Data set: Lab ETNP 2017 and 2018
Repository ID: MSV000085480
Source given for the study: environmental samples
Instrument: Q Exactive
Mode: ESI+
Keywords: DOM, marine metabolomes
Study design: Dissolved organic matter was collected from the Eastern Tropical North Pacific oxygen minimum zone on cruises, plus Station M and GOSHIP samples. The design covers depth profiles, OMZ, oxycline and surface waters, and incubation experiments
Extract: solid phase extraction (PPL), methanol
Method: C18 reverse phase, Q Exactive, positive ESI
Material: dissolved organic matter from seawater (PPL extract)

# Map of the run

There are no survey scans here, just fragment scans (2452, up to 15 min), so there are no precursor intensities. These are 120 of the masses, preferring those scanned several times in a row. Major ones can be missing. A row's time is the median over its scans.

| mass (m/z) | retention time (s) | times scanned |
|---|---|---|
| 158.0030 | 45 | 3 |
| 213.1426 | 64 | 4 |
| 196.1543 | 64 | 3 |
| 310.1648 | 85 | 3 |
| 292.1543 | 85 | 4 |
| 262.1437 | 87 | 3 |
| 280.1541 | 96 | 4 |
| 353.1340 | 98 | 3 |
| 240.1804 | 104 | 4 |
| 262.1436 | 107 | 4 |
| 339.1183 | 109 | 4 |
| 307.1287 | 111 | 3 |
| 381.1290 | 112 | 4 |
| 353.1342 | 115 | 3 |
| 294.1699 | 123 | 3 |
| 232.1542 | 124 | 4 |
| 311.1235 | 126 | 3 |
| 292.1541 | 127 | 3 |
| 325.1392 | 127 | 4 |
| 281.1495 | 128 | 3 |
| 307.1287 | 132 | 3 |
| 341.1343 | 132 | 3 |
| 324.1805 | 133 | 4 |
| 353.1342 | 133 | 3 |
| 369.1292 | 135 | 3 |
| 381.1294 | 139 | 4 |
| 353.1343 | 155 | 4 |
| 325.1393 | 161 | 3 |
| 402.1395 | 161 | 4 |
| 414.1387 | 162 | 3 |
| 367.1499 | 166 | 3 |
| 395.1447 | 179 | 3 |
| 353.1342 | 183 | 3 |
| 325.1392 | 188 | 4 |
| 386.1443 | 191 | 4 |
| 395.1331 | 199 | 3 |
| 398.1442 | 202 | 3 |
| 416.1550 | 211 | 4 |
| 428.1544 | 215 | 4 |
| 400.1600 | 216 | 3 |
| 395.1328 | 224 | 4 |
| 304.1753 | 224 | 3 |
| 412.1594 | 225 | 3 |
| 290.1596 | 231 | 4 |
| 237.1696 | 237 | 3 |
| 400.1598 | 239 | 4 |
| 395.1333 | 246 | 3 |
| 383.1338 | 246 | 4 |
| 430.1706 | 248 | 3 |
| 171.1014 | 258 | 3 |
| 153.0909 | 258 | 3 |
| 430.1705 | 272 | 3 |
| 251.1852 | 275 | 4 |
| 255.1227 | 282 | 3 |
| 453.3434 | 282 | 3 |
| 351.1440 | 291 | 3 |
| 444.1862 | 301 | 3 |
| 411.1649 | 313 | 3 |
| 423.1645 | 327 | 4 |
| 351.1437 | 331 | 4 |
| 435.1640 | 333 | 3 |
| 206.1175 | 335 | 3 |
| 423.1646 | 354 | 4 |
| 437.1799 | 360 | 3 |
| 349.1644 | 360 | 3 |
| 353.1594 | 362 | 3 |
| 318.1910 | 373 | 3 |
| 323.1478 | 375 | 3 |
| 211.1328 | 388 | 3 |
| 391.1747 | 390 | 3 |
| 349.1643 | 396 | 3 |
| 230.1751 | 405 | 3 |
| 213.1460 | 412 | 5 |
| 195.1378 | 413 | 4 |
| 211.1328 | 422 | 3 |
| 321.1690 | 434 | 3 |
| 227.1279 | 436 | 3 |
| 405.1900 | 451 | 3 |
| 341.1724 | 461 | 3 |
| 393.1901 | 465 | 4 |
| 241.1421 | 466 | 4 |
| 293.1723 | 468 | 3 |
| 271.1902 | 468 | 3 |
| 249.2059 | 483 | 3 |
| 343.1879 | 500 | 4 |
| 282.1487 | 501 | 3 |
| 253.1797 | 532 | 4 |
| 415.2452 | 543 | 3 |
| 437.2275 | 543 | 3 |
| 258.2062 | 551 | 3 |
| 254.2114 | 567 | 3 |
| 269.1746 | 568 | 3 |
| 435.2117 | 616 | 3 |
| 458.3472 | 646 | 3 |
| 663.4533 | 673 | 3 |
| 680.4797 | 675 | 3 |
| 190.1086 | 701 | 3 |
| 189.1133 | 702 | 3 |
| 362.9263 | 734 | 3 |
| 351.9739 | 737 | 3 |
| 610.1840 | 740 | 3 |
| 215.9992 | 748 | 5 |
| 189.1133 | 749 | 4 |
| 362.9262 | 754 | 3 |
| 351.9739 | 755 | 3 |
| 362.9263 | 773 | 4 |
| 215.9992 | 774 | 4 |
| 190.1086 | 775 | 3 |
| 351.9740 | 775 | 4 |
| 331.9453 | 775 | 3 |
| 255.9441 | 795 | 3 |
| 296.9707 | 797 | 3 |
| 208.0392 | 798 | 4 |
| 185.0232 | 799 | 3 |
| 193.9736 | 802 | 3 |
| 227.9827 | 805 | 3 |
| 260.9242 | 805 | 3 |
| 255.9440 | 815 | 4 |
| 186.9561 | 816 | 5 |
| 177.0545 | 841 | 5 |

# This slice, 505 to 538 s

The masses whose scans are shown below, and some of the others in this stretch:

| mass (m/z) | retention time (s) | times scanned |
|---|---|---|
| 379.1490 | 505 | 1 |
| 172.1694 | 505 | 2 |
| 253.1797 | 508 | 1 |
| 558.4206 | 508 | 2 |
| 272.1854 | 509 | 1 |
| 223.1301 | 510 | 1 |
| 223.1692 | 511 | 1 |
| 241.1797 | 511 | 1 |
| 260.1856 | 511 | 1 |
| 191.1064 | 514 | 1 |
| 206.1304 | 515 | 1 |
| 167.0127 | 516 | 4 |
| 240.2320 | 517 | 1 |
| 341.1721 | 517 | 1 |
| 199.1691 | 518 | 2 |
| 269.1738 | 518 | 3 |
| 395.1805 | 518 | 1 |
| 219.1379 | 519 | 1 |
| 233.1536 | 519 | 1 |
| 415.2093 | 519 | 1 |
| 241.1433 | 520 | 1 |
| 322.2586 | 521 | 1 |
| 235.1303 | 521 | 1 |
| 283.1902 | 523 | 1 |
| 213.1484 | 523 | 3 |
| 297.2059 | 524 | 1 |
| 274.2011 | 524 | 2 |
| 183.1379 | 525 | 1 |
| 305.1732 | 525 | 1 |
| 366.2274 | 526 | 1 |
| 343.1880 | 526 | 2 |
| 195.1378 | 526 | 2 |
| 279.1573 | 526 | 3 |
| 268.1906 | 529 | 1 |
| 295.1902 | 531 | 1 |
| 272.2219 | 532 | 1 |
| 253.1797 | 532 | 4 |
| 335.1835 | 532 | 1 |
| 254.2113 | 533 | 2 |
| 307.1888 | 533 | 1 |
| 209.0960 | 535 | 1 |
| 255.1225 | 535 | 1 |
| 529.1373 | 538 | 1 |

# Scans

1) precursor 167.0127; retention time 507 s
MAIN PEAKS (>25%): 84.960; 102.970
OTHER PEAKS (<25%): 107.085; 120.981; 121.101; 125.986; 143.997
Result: Likely inorganic or metal-containing ion.

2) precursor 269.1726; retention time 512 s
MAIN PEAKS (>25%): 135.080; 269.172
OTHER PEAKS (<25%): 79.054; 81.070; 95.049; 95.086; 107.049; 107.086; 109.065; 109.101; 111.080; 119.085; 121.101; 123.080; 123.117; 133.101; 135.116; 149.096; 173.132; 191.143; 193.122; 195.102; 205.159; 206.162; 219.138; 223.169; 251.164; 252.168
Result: Ion C13H26NaO4+, likely [M+Na]+ of C13H26O4; structure open. This ion alone may not settle the call.
Assigned peaks: 269.172 C13H26NaO4+ (precursor) | 191.143 C13H19O+ | 149.096 C10H13O+ | 135.116 C10H15+ | 135.080 C9H11O+ | 133.101 C10H13+ | 123.117 C9H15+ | 123.080 C8H11O+ | 121.101 C9H13+ | 111.080 C7H11O+ | 109.101 C8H13+ | 109.065 C7H9O+ | 107.086 C8H11+ | 107.049 C7H7O+ | 95.086 C7H11+ | 95.049 C6H7O+ | 81.070 C6H9+

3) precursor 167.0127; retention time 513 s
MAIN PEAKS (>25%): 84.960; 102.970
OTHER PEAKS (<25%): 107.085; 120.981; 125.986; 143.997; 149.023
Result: Likely inorganic or metal-containing ion.

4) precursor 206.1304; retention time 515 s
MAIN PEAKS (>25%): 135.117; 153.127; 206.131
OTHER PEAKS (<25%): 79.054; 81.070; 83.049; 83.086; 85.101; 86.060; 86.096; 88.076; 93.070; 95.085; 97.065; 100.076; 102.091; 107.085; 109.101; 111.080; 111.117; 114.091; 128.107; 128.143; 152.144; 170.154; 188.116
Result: Best ion formula, uncertain: C10H21ClNO+.
Assigned peaks: 206.131 C10H21ClNO+ (precursor) | 170.154 C10H20NO+ loss of HCl | 128.143 C8H18N+ loss of C2H3ClO | 128.107 C7H14NO+ loss of C3H7Cl | 114.091 C6H12NO+ loss of C4H9Cl | 111.117 C8H15+ loss of C2H6ClNO | 111.080 C7H11O+ | 109.101 C8H13+ | 107.085 C8H11+ | 100.076 C5H10NO+ | 97.065 C6H9O+ | 95.085 C7H11+ | 93.070 C7H9+ | 88.076 C4H10NO+ | 86.096 C5H12N+ | 86.060 C4H8NO+ | 83.086 C6H11+ | 83.049 C5H7O+ | 81.070 C6H9+ | 79.054 C6H7+

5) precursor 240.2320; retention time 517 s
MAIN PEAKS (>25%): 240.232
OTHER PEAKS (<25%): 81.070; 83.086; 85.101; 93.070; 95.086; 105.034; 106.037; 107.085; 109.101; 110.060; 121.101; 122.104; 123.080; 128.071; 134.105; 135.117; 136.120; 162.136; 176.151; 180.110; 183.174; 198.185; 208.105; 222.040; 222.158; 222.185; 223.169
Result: Best ion formula, uncertain: C15H30NO+.

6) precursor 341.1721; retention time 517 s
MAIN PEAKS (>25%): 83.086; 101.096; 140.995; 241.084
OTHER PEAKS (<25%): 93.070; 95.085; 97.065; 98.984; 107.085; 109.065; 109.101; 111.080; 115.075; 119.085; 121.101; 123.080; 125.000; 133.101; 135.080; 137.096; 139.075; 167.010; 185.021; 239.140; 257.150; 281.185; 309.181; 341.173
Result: The ion is C19H26NaO4+. This ion alone may not settle the call.
Assigned peaks: 341.173 C19H26NaO4+ (precursor) | 257.150 C15H22NaO2+ loss of C4H4O2 | 241.084 C13H14NaO3+ | 239.140 C15H20NaO+ | 185.021 C9H6NaO3+ | 139.075 C8H11O2+ | 137.096 C9H13O+ | 135.080 C9H11O+ | 133.101 C10H13+ | 123.080 C8H11O+ | 121.101 C9H13+ | 119.085 C9H11+ | 115.075 C6H11O2+ | 111.080 C7H11O+ | 109.101 C8H13+ | 109.065 C7H9O+ | 107.085 C8H11+ | 101.096 C6H13O+ | 97.065 C6H9O+ | 95.085 C7H11+ | 93.070 C7H9+ | 83.086 C6H11+

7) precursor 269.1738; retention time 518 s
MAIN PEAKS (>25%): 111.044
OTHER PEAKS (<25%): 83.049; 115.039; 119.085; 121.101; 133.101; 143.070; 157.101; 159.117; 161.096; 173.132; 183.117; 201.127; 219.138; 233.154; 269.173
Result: Ion C15H25O4+, likely [M+H]+ of C15H24O4; structure open.
Assigned peaks: 269.173 C15H25O4+ (precursor) | 233.154 C15H21O2+ loss of 2 H2O | 219.138 C14H19O2+ | 201.127 C14H17O+ | 183.117 C14H15+ | 173.132 C13H17+ | 159.117 C12H15+ | 157.101 C12H13+ | 143.070 C7H11O3+ | 133.101 C10H13+ | 121.101 C9H13+ | 119.085 C9H11+ | 111.044 C6H7O2+ | 83.049 C5H7O+

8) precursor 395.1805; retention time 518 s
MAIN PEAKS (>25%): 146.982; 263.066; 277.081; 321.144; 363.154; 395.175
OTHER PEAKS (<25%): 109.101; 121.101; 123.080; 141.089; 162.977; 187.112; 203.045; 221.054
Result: Mass differences fit CH4O to 363.154. Tentative formulas, best first: C15H33NaO8P+, score 0.11.

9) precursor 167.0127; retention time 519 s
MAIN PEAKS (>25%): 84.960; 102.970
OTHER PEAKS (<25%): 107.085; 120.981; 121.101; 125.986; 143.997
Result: Likely inorganic or metal-containing ion.

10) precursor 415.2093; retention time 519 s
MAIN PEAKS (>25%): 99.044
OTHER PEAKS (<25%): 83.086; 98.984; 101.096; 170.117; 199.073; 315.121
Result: Best ion formula, uncertain: C22H32NaO6+.
Assigned peaks: 199.073 C11H12NaO2+ | 101.096 C6H13O+ | 99.044 C5H7O2+ | 83.086 C6H11+

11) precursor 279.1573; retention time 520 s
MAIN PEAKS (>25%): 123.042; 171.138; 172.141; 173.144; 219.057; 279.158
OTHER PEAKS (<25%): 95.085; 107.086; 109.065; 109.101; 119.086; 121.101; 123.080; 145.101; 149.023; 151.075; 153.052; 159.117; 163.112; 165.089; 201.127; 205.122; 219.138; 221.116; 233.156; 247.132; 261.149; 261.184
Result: Best ion formula, uncertain: C14H24NaO4+. This ion alone may not settle the call.

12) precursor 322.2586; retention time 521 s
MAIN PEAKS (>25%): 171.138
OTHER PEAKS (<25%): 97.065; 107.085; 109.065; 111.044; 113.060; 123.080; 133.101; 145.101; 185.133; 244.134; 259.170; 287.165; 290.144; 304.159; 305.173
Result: Best ion formula, uncertain: C16H36NO5+.
Assigned peaks: 171.138 C10H19O2+ | 145.101 C11H13+ | 123.080 C8H11O+ | 107.085 C8H11+

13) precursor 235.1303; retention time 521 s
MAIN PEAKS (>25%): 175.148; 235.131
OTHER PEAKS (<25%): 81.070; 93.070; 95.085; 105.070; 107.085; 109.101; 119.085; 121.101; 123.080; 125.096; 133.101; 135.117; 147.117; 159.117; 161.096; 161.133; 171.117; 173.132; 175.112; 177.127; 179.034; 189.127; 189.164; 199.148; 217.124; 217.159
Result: Best ion formula, uncertain: C12H20NaO3+.
Assigned peaks: 235.131 C12H20NaO3+ (precursor) | 177.127 C12H17O+ | 175.112 C12H15O+ | 161.133 C12H17+ | 161.096 C11H13O+ | 159.117 C12H15+ | 147.117 C11H15+ | 135.117 C10H15+ | 133.101 C10H13+ | 125.096 C8H13O+ | 123.080 C8H11O+ | 121.101 C9H13+ | 119.085 C9H11+ | 109.101 C8H13+ | 107.085 C8H11+ | 105.070 C8H9+ | 95.085 C7H11+ | 93.070 C7H9+ | 81.070 C6H9+

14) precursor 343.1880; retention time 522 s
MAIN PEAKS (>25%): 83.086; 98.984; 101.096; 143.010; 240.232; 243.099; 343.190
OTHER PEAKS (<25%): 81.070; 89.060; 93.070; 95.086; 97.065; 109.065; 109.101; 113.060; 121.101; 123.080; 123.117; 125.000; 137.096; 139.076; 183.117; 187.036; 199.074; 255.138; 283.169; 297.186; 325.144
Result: Best ion formula, uncertain: C14H32O7P+.
Assigned peaks: 343.190 C14H32O7P+ (precursor) | 243.099 C8H20O6P+ | 199.074 C6H16O5P+ | 187.036 C4H12O6P+ | 183.117 C14H15+ | 143.010 C2H8O5P+ | 139.076 C8H11O2+ | 137.096 C9H13O+ | 125.000 C2H6O4P+ | 123.117 C9H15+ | 123.080 C8H11O+ | 121.101 C9H13+ | 113.060 C6H9O2+ | 109.101 C8H13+ | 109.065 C7H9O+ | 101.096 C6H13O+ | 98.984 H4O4P+ | 97.065 C6H9O+ | 95.086 C7H11+ | 93.070 C7H9+ | 89.060 C4H9O2+ | 83.086 C6H11+ | 81.070 C6H9+

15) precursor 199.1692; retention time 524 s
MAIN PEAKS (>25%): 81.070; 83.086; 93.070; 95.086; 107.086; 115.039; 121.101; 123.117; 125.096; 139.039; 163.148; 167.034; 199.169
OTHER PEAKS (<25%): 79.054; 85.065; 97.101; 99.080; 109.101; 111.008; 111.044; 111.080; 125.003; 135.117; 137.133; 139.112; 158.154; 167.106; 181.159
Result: Ion C12H23O2+, likely [M+H]+ of C12H22O2; structure open.
Assigned peaks: 199.169 C12H23O2+ (precursor) | 181.159 C12H21O+ loss of H2O | 163.148 C12H19+ loss of 2 H2O | 139.112 C9H15O+ loss of C3H8O | 137.133 C10H17+ loss of C2H6O2 | 135.117 C10H15+ | 125.096 C8H13O+ loss of C4H10O | 123.117 C9H15+ loss of C3H8O2 | 121.101 C9H13+ | 111.080 C7H11O+ loss of C5H12O | 109.101 C8H13+ loss of C4H10O2 | 107.086 C8H11+ | 99.080 C6H11O+ | 97.101 C7H13+ | 95.086 C7H11+ | 93.070 C7H9+ | 85.065 C5H9O+ | 83.086 C6H11+ | 81.070 C6H9+ | 79.054 C6H7+

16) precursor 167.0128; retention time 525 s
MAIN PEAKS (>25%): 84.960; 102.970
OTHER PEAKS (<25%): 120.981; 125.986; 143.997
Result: Likely inorganic or metal-containing ion.

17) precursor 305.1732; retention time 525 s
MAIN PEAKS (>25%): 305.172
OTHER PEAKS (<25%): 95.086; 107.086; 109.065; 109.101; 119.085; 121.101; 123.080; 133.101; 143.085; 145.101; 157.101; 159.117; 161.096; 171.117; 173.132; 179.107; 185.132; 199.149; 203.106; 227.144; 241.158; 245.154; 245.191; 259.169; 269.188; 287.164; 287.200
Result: Mass differences fit H2O to 287.164, CH2O2 + H2O to 241.158, C5H8O4 to 173.132. Low-mass fragments fit 173.132 C13H17+, 171.117 C13H15+, 161.096 C11H13O+, 159.117 C12H15+, 157.101 C12H13+, 145.101 C11H13+, 143.085 C11H11+, 133.101 C10H13+, 123.080 C8H11O+, 121.101 C9H13+, 119.085 C9H11+, 109.101 C8H13+, 109.065 C7H9O+, 107.086 C8H11+, 95.086 C7H11+.

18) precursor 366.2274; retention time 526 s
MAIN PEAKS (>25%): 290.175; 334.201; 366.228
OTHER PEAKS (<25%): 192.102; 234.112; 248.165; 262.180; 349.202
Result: Ion C20H32NO5+, likely [M+H]+ of C20H31NO5; structure open.
Assigned peaks: 366.228 C20H32NO5+ (precursor) | 334.201 C19H28NO4+ loss of CH4O | 290.175 C17H24NO3+ loss of C3H8O2 | 262.180 C16H24NO2+ | 248.165 C15H22NO2+ | 192.102 C11H14NO2+

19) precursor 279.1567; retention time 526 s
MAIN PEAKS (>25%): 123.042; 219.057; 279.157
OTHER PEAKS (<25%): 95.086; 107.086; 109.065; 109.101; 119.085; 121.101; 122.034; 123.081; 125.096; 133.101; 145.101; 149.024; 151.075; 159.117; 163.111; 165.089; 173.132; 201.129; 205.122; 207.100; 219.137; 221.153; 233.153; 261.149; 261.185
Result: Best ion formula, uncertain: C14H24NaO4+. This ion alone may not settle the call.
Assigned peaks: 279.157 C14H24NaO4+ (precursor) | 221.153 C14H21O2+ | 219.137 C14H19O2+ | 205.122 C13H17O2+ | 173.132 C13H17+ | 165.089 C8H14NaO2+ | 163.111 C11H15O+ | 159.117 C12H15+ | 151.075 C9H11O2+ | 145.101 C11H13+ | 133.101 C10H13+ | 125.096 C8H13O+ | 123.081 C8H11O+ | 123.042 C5H8NaO2+ | 121.101 C9H13+ | 119.085 C9H11+ | 109.101 C8H13+ | 109.065 C7H9O+ | 107.086 C8H11+ | 95.086 C7H11+

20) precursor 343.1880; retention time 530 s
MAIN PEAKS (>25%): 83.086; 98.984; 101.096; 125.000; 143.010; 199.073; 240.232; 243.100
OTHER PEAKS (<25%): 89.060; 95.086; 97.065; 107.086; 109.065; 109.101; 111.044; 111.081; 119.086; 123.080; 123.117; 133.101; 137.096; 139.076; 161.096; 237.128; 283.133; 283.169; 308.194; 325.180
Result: Best ion formula, uncertain: C17H23N6O2+. The call may need more than this one scan.
Candidates for C17H22N6O2 [M+H]+, with the chance of each: NC(N)=NCCCC1NC(=O)C(Cc2c[nH]c3ccccc23)NC1=O, p=35% | other, p=65%
Assigned peaks: 243.100 C11H11N6O+ | 199.073 C9H7N6+ | 161.096 C11H13O+ | 139.076 C8H11O2+ | 137.096 C9H13O+ | 133.101 C10H13+ | 123.117 C9H15+ | 123.080 C8H11O+ | 119.086 C9H11+ | 111.081 C7H11O+ | 111.044 C6H7O2+ | 109.101 C8H13+ | 109.065 C7H9O+ | 107.086 C8H11+ | 101.096 C6H13O+ | 97.065 C6H9O+ | 95.086 C7H11+ | 83.086 C6H11+

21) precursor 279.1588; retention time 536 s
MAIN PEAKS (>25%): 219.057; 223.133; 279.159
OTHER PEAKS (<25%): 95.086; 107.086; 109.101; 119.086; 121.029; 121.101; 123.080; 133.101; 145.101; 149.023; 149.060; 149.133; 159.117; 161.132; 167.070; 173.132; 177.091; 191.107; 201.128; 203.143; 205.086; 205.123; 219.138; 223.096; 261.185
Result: Ion C16H23O4+, likely [M+H]+ of C16H22O4; structure open. A better scan would help confirm this.
Assigned peaks: 279.159 C16H23O4+ (precursor) | 223.133 C13H19O3+ loss of C3H4O | 223.096 C12H15O4+ loss of C4H8 | 219.138 C14H19O2+ loss of C2H4O2 | 205.123 C13H17O2+ loss of C3H6O2 | 205.086 C12H13O3+ loss of C4H10O | 203.143 C14H19O+ loss of C2H4O3 | 201.128 C14H17O+ loss of C2H6O3 | 191.107 C12H15O2+ loss of C4H8O2 | 177.091 C11H13O2+ | 173.132 C13H17+ | 167.070 C9H11O3+ | 161.132 C12H17+ | 159.117 C12H15+ | 149.133 C11H17+ | 149.060 C9H9O2+ | 149.023 C8H5O3+ | 145.101 C11H13+ | 133.101 C10H13+ | 123.080 C8H11O+ | 121.101 C9H13+ | 121.029 C7H5O2+ | 119.086 C9H11+ | 109.101 C8H13+ | 107.086 C8H11+ | 95.086 C7H11+

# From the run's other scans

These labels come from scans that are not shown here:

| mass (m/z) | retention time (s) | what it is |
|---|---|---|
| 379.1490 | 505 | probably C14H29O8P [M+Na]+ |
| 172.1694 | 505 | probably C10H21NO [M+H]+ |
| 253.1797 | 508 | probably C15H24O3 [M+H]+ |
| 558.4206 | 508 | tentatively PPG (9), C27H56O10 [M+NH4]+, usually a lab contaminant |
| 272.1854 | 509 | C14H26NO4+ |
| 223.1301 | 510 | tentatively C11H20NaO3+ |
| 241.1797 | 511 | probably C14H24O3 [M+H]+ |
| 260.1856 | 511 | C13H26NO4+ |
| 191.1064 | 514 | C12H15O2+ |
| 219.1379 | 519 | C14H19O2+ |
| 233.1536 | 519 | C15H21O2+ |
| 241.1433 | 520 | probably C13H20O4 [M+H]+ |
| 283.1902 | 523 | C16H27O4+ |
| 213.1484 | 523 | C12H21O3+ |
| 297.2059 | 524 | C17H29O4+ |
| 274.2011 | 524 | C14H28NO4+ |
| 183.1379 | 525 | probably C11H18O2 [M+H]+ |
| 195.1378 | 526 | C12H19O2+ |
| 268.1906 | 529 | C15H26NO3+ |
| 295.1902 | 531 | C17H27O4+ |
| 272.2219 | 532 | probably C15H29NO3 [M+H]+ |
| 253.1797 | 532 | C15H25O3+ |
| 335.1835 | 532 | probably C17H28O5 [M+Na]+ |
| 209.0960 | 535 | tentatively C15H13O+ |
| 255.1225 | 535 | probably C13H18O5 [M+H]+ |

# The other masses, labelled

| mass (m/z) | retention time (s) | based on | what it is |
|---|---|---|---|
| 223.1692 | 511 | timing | probably [M+H-H2O]+ of the molecule that gives 241.1797 (C14H24O3) |
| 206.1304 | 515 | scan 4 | tentatively C10H21ClNO+ |
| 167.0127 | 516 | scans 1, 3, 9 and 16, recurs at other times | probably an inorganic or metal-containing ion (perhaps background, or a peak's tail) |
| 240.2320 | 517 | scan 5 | tentatively C15H30NO+ |
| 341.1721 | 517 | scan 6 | probably C19H26NaO4+ |
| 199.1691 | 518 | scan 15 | probably C12H22O2 [M+H]+ |
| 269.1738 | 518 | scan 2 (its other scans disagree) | probably C13H26O4 [M+Na]+ |
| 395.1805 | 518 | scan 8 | unknown |
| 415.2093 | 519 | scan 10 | tentatively C22H32NaO6+ |
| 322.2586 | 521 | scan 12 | tentatively C16H36NO5+ |
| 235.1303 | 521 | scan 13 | tentatively C12H20NaO3+ |
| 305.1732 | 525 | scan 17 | unknown |
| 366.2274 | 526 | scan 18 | probably C20H31NO5 [M+H]+ |
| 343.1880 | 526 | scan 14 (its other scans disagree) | tentatively C14H32O7P+ |
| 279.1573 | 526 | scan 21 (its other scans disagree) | probably C16H22O4 [M+H]+ |
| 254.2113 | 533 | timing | probably [M+H-H2O]+ of the molecule that gives 272.2219 (C15H29NO3) |
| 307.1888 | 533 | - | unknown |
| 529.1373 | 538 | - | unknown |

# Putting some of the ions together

- At 511 s, 2 masses probably come from one molecule, C14H24O3: 241.1797 [M+H]+ and 223.1692 [M+H-H2O]+.
- At 532 s, 2 masses probably come from one molecule, C15H29NO3: 272.2219 [M+H]+ and 254.2113 [M+H-H2O]+.